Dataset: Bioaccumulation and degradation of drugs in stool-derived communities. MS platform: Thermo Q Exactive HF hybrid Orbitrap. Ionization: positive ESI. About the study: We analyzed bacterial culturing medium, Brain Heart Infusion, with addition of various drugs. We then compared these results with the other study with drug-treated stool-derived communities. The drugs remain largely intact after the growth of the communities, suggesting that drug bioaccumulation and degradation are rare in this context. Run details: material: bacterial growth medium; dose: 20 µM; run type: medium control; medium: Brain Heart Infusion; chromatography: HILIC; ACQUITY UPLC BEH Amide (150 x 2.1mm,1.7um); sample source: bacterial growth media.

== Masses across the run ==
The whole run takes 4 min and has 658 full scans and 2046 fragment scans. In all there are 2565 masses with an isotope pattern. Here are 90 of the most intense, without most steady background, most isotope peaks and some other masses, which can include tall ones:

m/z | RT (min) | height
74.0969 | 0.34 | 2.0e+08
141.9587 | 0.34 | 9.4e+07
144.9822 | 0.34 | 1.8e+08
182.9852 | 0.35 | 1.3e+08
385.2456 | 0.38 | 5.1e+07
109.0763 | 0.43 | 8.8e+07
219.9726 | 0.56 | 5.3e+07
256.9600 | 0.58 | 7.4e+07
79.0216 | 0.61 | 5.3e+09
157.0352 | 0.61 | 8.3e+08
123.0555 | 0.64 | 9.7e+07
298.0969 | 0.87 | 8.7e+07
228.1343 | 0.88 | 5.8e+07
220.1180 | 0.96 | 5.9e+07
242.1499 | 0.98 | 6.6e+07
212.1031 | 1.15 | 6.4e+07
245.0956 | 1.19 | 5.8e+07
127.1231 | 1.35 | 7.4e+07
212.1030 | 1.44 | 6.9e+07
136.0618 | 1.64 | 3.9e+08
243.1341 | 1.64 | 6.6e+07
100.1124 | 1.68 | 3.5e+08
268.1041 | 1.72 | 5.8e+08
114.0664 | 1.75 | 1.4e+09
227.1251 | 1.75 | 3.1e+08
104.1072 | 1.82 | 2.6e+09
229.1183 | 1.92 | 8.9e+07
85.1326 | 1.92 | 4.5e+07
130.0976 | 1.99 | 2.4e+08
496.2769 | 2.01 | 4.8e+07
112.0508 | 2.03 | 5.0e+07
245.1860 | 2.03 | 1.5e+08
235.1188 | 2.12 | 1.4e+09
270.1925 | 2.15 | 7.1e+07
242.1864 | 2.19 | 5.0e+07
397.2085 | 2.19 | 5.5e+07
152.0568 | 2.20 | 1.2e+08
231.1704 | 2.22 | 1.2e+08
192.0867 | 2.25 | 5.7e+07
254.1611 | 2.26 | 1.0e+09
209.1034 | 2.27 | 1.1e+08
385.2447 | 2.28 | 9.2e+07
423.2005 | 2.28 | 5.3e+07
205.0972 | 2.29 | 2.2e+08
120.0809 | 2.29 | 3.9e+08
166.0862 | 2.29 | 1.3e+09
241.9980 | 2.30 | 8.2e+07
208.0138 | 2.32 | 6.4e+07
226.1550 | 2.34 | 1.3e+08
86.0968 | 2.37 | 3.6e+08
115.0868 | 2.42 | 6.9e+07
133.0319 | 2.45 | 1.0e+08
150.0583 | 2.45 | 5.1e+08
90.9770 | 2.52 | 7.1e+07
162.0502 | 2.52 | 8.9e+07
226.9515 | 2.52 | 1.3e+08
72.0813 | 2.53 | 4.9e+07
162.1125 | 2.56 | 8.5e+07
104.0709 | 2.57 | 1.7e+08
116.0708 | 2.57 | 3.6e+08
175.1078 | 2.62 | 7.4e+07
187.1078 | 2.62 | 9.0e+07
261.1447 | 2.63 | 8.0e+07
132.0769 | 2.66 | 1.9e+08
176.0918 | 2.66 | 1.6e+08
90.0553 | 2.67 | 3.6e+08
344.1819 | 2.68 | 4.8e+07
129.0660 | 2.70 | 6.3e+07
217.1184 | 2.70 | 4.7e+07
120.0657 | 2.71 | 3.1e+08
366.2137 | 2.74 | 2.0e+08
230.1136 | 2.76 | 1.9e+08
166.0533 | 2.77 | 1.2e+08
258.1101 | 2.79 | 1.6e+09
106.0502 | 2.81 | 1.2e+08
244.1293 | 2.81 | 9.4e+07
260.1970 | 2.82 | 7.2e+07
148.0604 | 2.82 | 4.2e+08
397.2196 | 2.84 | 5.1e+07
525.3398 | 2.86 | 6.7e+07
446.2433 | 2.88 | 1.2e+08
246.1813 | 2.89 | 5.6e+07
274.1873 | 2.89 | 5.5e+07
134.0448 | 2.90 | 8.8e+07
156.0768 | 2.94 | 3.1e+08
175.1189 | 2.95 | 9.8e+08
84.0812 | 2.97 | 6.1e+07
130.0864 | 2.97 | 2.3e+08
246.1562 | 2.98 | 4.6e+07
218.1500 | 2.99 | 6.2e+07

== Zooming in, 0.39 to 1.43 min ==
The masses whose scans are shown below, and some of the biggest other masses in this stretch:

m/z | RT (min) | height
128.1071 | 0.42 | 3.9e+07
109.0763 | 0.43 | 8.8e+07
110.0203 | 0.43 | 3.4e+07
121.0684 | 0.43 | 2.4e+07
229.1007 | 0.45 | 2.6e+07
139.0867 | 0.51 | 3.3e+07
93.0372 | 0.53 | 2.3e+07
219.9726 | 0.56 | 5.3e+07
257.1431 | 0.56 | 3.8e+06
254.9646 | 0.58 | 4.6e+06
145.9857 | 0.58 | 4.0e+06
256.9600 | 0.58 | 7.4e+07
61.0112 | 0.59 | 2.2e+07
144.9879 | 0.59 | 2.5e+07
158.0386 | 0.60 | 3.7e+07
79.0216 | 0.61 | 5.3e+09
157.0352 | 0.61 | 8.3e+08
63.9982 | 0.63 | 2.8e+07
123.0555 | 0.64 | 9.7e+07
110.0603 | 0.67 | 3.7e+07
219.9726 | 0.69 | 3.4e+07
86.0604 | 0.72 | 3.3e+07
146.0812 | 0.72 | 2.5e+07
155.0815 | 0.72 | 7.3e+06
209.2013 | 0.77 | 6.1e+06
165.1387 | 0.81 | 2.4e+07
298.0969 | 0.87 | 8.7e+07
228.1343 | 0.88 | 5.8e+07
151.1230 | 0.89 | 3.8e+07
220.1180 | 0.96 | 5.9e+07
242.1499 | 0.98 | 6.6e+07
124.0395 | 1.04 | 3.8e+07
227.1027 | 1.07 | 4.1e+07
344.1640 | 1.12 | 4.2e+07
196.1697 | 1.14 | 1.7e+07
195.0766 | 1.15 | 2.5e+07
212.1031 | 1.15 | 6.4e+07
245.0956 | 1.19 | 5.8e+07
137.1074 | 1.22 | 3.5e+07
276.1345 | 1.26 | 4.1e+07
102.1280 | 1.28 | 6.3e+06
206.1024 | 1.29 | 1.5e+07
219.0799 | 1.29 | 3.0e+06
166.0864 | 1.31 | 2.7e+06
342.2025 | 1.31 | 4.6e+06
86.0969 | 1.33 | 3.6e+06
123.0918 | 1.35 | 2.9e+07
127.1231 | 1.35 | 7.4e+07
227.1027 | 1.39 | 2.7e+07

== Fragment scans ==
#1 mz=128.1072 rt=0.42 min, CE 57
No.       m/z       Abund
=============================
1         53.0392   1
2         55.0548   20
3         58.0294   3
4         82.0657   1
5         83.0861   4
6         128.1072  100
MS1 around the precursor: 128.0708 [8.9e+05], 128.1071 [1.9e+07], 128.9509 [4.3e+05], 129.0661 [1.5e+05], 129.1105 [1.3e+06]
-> The ion is C7H14NO+. Estimated probability 1.00.
Peaks:
- 55.0548 = C4H7+
- 58.0294 = C2H4NO+
- 83.0861 = C6H11+
- 128.1072 = C7H14NO+ precursor

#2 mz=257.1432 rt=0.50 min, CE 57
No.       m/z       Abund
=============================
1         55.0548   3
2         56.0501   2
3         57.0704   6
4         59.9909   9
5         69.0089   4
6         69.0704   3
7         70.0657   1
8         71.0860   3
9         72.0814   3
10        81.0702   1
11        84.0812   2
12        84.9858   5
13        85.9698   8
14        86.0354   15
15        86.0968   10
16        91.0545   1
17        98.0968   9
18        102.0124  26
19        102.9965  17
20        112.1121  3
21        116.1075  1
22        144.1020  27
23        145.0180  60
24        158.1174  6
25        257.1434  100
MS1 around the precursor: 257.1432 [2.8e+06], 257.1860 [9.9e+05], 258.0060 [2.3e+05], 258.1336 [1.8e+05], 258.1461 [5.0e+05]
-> Likely formula C11H20N4OS ([M+H]+, ion C11H21N4OS+). Estimated probability 0.96.
Peaks:
- 55.0548 = C4H7+
- 57.0704 = C4H9+
- 59.9909 = CH2NS+
- 69.0089 = C2HN2O+
- 69.0704 = C5H9+
- 71.0860 = C5H11+
- 72.0814 = C4H10N+
- 84.9858 = C2HN2S+
- 85.9698 = C2NOS+
- 86.0968 = C5H12N+
- 98.0968 = C6H12N+
- 102.9965 = C2H3N2OS+
- 112.1121 = C7H14N+
- 257.1434 = C11H21N4OS+ precursor
Possible structures for C11H20N4OS [M+H]+ (probability):
- 0.10 CCCCCCCCSc1nc(N)[nH]c(=O)n1 (in silico)
- 0.04 CCCCCCCCOc1nc(=S)nc(N)[nH]1 (in silico)
- 0.86 not listed

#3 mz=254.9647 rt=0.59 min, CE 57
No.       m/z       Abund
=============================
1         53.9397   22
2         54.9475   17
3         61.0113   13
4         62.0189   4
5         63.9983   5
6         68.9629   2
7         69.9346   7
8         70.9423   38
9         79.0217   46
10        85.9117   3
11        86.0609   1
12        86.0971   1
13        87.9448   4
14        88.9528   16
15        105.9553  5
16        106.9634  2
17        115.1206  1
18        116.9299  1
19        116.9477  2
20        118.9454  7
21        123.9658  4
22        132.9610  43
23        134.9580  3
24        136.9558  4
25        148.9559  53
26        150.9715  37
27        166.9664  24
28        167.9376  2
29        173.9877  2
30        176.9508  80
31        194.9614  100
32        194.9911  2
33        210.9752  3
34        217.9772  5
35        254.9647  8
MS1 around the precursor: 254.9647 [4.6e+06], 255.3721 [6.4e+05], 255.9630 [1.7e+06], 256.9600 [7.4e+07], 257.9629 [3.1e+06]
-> Reads as inorganic or metal-containing ion. Estimated probability 0.80.

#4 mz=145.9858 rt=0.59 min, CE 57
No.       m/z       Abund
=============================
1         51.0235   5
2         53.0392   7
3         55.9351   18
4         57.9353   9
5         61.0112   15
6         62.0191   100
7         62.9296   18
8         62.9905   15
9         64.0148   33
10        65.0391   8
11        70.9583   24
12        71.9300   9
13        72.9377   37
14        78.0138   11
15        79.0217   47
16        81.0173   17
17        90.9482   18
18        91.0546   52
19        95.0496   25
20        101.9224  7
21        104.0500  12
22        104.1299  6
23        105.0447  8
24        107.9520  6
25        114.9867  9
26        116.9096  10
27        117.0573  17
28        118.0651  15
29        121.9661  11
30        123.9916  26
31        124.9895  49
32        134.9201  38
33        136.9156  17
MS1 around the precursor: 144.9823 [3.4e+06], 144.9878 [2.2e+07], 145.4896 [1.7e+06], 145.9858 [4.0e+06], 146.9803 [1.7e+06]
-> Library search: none. Formula: undetermined.

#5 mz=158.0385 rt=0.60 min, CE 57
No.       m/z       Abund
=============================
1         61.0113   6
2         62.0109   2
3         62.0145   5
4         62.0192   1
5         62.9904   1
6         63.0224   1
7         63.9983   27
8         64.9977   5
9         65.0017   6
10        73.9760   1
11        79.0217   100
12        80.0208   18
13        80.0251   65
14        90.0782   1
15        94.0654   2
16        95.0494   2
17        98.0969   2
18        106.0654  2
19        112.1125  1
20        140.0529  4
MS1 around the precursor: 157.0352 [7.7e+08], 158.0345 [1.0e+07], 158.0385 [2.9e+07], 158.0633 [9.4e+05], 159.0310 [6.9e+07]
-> The ion is C4H13O2S2+. What was isolated is the M+1 isotope of that ion. Estimated probability 0.96.

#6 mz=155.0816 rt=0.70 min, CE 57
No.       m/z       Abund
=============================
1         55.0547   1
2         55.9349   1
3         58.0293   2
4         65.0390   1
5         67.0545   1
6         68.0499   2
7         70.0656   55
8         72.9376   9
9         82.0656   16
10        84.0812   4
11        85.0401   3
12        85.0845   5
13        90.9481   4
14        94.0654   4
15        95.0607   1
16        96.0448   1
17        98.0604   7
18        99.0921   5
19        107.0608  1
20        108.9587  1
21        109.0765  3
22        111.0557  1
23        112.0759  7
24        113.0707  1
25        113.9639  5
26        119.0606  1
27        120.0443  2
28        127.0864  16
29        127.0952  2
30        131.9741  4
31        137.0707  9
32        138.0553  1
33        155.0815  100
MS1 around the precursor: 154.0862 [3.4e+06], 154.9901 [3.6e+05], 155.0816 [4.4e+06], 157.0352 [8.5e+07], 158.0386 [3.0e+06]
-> The ion is C7H11N2O2+. Estimated probability 1.00.
Peaks:
- 70.0656 = C4H8N+
- 82.0656 = C5H8N+
- 84.0812 = C5H10N+
- 85.0401 = C3H5N2O+
- 94.0654 = C6H8N+
- 98.0604 = C5H8NO+
- 99.0921 = C5H11N2+
- 109.0765 = C6H9N2+
- 112.0759 = C6H10NO+
- 127.0864 = C6H11N2O+
- 137.0707 = C7H9N2O+
- 155.0815 = C7H11N2O2+ precursor

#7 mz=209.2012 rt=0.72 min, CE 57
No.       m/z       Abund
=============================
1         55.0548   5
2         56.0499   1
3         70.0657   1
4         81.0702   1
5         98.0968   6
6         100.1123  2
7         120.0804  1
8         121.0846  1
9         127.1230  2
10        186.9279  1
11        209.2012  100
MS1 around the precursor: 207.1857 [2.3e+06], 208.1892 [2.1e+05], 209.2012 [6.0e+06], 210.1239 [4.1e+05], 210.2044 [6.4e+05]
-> The ion is C13H25N2+. Estimated probability 0.96.
Peaks:
- 55.0548 = C4H7+
- 56.0499 = C3H6N+
- 70.0657 = C4H8N+
- 81.0702 = C6H9+
- 98.0968 = C6H12N+
- 100.1123 = C6H14N+
- 127.1230 = C7H15N2+
- 209.2012 = C13H25N2+ precursor
Possible structures for C13H24N2 [M+H]+ (probability):
- 0.11 N-(azepan-1-yl)-1-cyclohexylmethanimine, C(=NN1CCCCCC1)C1CCCCC1
- 0.89 not listed

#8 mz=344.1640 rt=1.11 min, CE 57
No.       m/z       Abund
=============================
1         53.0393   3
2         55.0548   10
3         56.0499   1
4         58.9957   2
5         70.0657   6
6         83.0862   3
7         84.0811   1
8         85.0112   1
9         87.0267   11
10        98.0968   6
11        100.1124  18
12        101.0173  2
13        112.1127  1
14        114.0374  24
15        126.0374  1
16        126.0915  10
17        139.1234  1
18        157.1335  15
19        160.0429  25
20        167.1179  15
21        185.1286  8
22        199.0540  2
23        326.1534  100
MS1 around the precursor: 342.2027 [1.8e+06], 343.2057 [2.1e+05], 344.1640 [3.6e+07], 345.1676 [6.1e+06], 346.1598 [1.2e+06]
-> Likely formula C15H25N3O4S ([M+H]+, ion C15H26N3O4S+). Estimated probability 0.92.
Peaks:
- 55.0548 = C4H7+
- 70.0657 = C4H8N+
- 87.0267 = C4H7S+
- 98.0968 = C6H12N+
- 100.1124 = C6H14N+
- 114.0374 = C5H8NS+
- 126.0915 = C7H12NO+
- 157.1335 = C8H17N2O+
- 160.0429 = C6H10NO2S+
- 167.1179 = C9H15N2O+
- 185.1286 = C9H17N2O2+
- 326.1534 = C15H24N3O3S+
Possible structures for C15H25N3O4S [M+H]+ (probability):
- 0.47 CC1(C)SC(C(NC=O)C(=O)N2CCCCCC2)NC1C(=O)O
- 0.03 CC1(C)SC(C(N=CN2CCCCCC2)C(=O)O)NC1C(=O)O
- 0.50 not listed

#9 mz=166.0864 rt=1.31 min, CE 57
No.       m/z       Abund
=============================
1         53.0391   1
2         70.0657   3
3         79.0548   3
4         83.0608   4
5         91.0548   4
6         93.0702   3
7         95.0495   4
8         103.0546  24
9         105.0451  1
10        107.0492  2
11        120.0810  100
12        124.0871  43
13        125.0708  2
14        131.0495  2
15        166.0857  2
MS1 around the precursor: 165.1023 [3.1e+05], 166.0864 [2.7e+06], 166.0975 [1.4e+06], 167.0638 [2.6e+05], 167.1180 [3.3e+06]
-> The ion is C9H12NO2+. Estimated probability 1.00. Class: Carboxylic acids and derivatives. Possibly formed in the source.
Peaks:
- 95.0495 = C6H7O+
- 103.0546 = C8H7+
- 120.0810 = C8H10N+
- 166.0857 = C9H12NO2+ precursor

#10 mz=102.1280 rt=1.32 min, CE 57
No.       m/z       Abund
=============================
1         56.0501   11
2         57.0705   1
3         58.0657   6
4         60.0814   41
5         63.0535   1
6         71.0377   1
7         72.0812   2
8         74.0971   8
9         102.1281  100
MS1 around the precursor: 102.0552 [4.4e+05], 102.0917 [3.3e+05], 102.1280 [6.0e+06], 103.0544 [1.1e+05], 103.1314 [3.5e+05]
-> The ion is C6H16N+. Estimated probability 0.99. Class: Organonitrogen compounds.
Peaks:
- 58.0657 = C3H8N+
- 60.0814 = C3H10N+
- 72.0812 = C4H10N+
- 74.0971 = C4H12N+
- 102.1281 = C6H16N+ precursor

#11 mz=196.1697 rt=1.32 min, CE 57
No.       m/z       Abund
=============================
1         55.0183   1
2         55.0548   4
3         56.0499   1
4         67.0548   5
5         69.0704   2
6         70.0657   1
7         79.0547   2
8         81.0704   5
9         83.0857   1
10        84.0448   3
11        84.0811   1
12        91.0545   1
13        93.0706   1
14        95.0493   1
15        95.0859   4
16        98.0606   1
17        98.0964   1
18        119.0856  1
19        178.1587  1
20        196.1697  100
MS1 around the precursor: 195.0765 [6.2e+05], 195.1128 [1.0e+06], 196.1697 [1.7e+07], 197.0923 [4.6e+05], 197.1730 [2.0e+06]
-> The ion is C12H22NO+. Estimated probability 1.00.
Peaks:
- 55.0183 = C3H3O+
- 55.0548 = C4H7+
- 56.0499 = C3H6N+
- 67.0548 = C5H7+
- 69.0704 = C5H9+
- 70.0657 = C4H8N+
- 79.0547 = C6H7+
- 81.0704 = C6H9+
- 83.0857 = C6H11+
- 84.0448 = C4H6NO+
- 84.0811 = C5H10N+
- 91.0545 = C7H7+
- 93.0706 = C7H9+
- 95.0493 = C6H7O+
- 95.0859 = C7H11+
- 98.0606 = C5H8NO+
- 98.0964 = C6H12N+
- 119.0856 = C9H11+
- 178.1587 = C12H20N+
- 196.1697 = C12H22NO+ precursor

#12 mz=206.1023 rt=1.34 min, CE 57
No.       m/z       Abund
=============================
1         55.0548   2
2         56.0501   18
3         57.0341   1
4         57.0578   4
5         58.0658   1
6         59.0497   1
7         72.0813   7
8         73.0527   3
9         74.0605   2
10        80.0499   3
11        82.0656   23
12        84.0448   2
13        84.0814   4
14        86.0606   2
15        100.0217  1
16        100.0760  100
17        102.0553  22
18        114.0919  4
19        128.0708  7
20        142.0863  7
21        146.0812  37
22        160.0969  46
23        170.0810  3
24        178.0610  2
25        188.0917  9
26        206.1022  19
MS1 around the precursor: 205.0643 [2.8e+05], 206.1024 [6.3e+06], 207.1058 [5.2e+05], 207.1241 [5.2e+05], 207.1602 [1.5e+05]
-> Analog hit: a known compound | CC(O)CNC(CO)C(=O)O | [M+H]+ | delta +42.0106 | +C2H2O. (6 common, 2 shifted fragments) Formula C8H15NO5, [M+H]+. The formula is firmer than the structure.
Peaks:
- 56.0501 = C3H6N+
- 58.0658 = C3H8N+
- 59.0497 = C3H7O+
- 72.0813 = C4H10N+
- 82.0656 = C5H8N+
- 100.0760 = C5H10NO+
- 102.0553 = C4H8NO2+
- 114.0919 = C6H12NO+
- 128.0708 = C6H10NO2+
- 142.0863 = C7H12NO2+
- 146.0812 = C6H12NO3+
- 160.0969 = C7H14NO3+
- 170.0810 = C8H12NO3+
- 188.0917 = C8H14NO4+
- 206.1022 = C8H16NO5+ precursor

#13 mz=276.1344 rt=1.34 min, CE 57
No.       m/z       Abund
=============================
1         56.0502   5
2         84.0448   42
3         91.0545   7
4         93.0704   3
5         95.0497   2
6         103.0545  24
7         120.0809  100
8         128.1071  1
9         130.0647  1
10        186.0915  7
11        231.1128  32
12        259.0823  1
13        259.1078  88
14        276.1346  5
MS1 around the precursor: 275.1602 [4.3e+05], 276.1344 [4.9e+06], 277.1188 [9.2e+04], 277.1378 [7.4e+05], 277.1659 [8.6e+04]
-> The ion is C14H18N3O3+. Estimated probability 1.00. Class: Carboxylic acids and derivatives.
Peaks:
- 56.0502 = C3H6N+
- 84.0448 = C4H6NO+
- 91.0545 = C7H7+
- 103.0545 = C8H7+
- 120.0809 = C8H10N+
- 186.0915 = C12H12NO+
- 231.1128 = C13H15N2O2+
- 259.1078 = C14H15N2O3+
- 276.1346 = C14H18N3O3+ precursor

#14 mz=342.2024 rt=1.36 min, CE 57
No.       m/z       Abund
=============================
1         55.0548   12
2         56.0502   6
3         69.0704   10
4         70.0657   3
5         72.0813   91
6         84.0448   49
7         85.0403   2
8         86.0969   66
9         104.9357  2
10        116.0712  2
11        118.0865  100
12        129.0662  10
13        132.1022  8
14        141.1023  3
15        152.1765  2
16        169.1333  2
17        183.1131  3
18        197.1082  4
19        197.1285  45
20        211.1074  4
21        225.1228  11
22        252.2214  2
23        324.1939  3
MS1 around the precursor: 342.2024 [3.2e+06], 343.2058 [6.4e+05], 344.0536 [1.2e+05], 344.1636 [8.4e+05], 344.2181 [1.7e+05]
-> The ion is C16H28N3O5+. Estimated probability 1.00. Class: Polypeptides.
Peaks:
- 55.0548 = C4H7+
- 56.0502 = C3H6N+
- 69.0704 = C5H9+
- 72.0813 = C4H10N+
- 84.0448 = C4H6NO+
- 86.0969 = C5H12N+
- 118.0865 = C5H12NO2+
- 129.0662 = C5H9N2O2+
- 132.1022 = C6H14NO2+
- 197.1285 = C10H17N2O2+
Possible structures (probability):
- 0.11 Glu-Ile-Val, CCC(C)C(NC(=O)C(N)CCC(=O)O)C(=O)NC(C(=O)O)C(C)C as [M+H-H2O]+
- 0.09 CCC(C)C(NC(=O)C1CCC(=O)N1)C(=O)NC(C(=O)O)C(C)C as [M+H]+ (in silico)
- 0.80 not listed

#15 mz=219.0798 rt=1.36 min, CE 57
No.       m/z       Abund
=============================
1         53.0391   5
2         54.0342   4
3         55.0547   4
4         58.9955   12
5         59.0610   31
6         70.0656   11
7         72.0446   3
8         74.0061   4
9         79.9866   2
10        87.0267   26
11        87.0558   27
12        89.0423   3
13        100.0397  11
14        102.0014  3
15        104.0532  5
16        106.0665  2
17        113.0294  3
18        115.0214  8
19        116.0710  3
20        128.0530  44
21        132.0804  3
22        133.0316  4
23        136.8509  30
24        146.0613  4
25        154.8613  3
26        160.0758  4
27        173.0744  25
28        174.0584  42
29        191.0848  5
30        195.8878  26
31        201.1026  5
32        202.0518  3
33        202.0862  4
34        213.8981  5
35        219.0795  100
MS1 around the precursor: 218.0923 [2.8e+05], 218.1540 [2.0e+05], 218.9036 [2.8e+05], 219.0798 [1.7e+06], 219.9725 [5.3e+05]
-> Likely formula C8H14N2O3S ([M+H]+, ion C8H15N2O3S+). Estimated probability 0.83. Class: Carboxylic acids and derivatives.
Peaks:
- 53.0391 = C4H5+
- 54.0342 = C3H4N+
- 55.0547 = C4H7+
- 58.9955 = C2H3S+
- 59.0610 = C2H7N2+
- 70.0656 = C4H8N+
- 72.0446 = C3H6NO+
- 74.0061 = C2H4NS+
- 87.0267 = C4H7S+
- 87.0558 = C3H7N2O+
- 89.0423 = C4H9S+
- 100.0397 = C4H6NO2+
- 102.0014 = C3H4NOS+
- 104.0532 = C4H10NS+
- 115.0214 = C5H7OS+
- 116.0710 = C5H10NO2+
- 128.0530 = C6H10NS+
- 133.0316 = C5H9O2S+
- 173.0744 = C7H13N2OS+
- 174.0584 = C7H12NO2S+
- 191.0848 = C7H15N2O2S+
- 219.0795 = C8H15N2O3S+ precursor

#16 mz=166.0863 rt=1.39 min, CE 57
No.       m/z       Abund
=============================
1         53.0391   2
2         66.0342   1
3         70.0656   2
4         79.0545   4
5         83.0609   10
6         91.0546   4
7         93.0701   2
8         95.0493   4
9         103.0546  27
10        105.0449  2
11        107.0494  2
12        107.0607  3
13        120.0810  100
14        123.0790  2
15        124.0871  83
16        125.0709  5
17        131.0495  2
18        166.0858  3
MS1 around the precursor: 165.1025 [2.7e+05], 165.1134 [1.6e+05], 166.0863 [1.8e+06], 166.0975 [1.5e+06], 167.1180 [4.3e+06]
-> [M+H]+ of C9H11NO2: Phenylalanine, NC(Cc1ccccc1)C(=O)O. Estimated probability 0.92. Class: Carboxylic acids and derivatives.
Peaks:
- 95.0493 = C6H7O+
- 103.0546 = C8H7+
- 120.0810 = C8H10N+ phenylalanine immonium
- 166.0858 = C9H12NO2+ precursor
Possible structures for C9H11NO2 [M+H]+ (probability):
- 0.92 Phenylalanine, NC(Cc1ccccc1)C(=O)O
- 0.08 not listed

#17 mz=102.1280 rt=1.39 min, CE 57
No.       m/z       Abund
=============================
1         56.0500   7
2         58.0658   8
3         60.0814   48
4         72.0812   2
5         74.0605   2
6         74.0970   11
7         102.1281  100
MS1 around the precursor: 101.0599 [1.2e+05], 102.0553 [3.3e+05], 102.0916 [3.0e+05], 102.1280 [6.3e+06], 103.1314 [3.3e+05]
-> The ion is C6H16N+. Estimated probability 1.00. Class: Organonitrogen compounds.
Peaks:
- 58.0658 = C3H8N+
- 60.0814 = C3H10N+
- 72.0812 = C4H10N+
- 74.0970 = C4H12N+
- 102.1281 = C6H16N+ precursor

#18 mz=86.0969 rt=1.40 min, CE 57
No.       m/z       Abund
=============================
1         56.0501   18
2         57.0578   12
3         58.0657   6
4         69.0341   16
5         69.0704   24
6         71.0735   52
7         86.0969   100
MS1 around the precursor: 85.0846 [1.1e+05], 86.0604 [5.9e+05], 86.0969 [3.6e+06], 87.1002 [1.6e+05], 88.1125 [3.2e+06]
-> The ion is C5H12N+. Estimated probability 1.00.
Peaks:
- 56.0501 = C3H6N+
- 58.0657 = C3H8N+
- 69.0704 = C5H9+
- 86.0969 = C5H12N+ precursor

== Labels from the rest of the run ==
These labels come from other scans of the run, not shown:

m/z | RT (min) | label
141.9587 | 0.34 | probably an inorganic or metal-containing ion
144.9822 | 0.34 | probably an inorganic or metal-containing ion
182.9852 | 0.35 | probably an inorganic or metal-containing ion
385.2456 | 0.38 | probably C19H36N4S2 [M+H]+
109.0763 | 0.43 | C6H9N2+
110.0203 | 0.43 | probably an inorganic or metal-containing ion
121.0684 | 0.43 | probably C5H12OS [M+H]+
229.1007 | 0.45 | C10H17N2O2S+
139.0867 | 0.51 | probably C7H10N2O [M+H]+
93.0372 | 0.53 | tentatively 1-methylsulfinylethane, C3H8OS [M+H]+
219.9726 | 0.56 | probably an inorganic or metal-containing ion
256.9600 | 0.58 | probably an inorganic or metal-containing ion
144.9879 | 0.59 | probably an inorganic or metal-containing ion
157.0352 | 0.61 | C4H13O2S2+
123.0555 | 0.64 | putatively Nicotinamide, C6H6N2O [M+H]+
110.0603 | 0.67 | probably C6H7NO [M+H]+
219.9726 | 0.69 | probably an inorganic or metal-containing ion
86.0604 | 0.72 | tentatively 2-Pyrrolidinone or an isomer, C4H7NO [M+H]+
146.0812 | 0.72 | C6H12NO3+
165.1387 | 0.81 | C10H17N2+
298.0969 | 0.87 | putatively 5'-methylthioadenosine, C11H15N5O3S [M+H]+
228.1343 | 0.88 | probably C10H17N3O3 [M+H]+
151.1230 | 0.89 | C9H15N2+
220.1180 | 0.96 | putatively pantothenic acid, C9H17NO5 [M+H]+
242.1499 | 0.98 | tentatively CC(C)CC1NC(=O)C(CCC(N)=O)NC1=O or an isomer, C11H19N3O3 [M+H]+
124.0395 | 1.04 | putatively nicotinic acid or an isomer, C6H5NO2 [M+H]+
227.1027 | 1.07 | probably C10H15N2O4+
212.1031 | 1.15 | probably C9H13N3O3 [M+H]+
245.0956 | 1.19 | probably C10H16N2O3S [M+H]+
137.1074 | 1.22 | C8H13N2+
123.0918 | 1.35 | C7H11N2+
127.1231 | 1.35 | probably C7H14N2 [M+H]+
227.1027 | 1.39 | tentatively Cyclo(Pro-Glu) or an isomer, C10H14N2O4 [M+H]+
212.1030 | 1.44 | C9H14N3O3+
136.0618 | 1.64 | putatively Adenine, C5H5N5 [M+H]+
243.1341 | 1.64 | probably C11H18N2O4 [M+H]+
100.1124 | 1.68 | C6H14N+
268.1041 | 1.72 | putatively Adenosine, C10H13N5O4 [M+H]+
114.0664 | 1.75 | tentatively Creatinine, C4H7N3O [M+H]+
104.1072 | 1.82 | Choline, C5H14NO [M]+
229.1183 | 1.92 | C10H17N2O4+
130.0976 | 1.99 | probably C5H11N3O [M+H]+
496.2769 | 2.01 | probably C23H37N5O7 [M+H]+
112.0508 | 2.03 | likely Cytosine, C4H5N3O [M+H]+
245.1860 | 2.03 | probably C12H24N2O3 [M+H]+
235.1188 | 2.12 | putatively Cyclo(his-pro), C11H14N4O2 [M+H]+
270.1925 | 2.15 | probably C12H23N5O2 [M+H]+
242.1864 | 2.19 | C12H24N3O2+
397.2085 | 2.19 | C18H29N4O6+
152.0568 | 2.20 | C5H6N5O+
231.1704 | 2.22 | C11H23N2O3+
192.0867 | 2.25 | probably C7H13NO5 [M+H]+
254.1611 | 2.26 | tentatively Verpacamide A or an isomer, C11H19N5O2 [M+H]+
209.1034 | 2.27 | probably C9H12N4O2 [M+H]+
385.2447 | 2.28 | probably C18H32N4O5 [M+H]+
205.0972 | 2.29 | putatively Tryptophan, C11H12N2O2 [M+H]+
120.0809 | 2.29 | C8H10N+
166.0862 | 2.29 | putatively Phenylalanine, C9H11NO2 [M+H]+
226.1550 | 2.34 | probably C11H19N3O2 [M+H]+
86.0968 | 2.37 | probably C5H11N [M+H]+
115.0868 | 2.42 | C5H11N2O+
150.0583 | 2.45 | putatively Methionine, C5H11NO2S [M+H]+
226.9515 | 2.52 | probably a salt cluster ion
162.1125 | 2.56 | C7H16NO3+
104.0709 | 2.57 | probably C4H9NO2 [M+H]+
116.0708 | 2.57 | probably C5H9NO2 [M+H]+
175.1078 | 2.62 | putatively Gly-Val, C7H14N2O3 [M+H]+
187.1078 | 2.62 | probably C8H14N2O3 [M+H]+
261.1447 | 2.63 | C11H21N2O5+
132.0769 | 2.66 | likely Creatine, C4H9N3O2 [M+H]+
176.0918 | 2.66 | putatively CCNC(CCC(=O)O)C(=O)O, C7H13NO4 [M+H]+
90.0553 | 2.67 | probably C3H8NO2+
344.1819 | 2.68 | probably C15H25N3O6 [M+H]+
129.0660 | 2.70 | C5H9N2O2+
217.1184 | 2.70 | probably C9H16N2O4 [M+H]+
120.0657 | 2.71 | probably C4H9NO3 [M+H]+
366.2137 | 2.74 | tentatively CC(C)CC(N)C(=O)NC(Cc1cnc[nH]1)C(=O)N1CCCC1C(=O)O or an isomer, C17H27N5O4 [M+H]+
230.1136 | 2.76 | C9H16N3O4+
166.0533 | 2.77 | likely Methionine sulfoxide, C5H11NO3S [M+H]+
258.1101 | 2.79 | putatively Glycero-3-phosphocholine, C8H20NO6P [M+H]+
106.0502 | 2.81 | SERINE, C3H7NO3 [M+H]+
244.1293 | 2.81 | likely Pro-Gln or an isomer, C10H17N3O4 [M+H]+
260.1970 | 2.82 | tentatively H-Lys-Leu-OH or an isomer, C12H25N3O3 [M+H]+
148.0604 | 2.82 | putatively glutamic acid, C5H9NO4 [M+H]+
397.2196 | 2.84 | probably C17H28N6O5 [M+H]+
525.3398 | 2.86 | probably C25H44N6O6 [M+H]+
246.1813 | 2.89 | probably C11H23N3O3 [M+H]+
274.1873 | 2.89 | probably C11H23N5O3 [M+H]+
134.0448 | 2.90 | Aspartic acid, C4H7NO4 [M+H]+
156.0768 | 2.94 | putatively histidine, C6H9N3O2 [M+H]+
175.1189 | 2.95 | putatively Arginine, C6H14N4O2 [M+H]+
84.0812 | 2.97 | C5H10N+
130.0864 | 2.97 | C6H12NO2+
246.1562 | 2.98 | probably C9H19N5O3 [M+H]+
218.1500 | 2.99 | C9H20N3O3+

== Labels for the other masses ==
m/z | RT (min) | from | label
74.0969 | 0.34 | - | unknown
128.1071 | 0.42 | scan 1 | C7H14NO+
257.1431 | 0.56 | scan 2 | probably C11H20N4OS [M+H]+
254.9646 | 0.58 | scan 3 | probably an inorganic or metal-containing ion
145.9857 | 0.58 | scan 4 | unknown
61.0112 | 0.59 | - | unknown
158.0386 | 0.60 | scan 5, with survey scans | probably an isotope peak of 157.0352
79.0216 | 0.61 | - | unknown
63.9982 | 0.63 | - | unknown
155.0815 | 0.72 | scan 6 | C7H11N2O2+
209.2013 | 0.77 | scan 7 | C13H25N2+
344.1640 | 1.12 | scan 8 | probably C15H25N3O4S [M+H]+
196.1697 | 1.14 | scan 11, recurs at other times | C12H22NO+ (perhaps background, or a peak's tail)
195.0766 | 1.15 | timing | probably [M+H-NH3]+ of the molecule that gives 212.1031 (C9H13N3O3)
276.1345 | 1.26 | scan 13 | C14H18N3O3+
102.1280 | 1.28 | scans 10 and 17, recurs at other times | C6H16N+ (perhaps background, or a peak's tail)
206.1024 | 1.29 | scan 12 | probably C8H15NO5 [M+H]+
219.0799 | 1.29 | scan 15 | probably C8H14N2O3S [M+H]+
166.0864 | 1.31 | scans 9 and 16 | Phenylalanine, C9H11NO2 [M+H]+
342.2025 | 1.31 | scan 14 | C16H28N3O5+
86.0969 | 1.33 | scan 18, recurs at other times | C5H12N+ (perhaps background, or a peak's tail)
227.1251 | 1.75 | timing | probably [2M+H]+ of the molecule that gives 114.0664 (tentatively Creatinine)
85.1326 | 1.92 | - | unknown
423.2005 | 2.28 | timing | probably [M+K]+ of the molecule that gives 385.2447 (C18H32N4O5)
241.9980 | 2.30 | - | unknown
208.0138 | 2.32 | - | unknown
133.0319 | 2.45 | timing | probably [M+H-NH3]+ of the molecule that gives 150.0583 (putatively Methionine)
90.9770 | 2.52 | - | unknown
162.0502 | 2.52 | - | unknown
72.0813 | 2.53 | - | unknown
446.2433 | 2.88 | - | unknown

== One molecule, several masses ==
- At 1.15 min, 2 masses probably come from one molecule, C9H13N3O3: 212.1031 [M+H]+ and 195.0766 [M+H-NH3]+.
- At 1.75 min, 2 masses probably come from one molecule, tentatively Creatinine (C4H7N3O): 114.0664 [M+H]+ and 227.1251 [2M+H]+.
- At 2.28 min, 2 masses probably come from one molecule, C18H32N4O5: 385.2447 [M+H]+ and 423.2005 [M+K]+.
- At 2.45 min, 2 masses probably come from one molecule, putatively Methionine (C5H11NO2S): 150.0583 [M+H]+ and 133.0319 [M+H-NH3]+.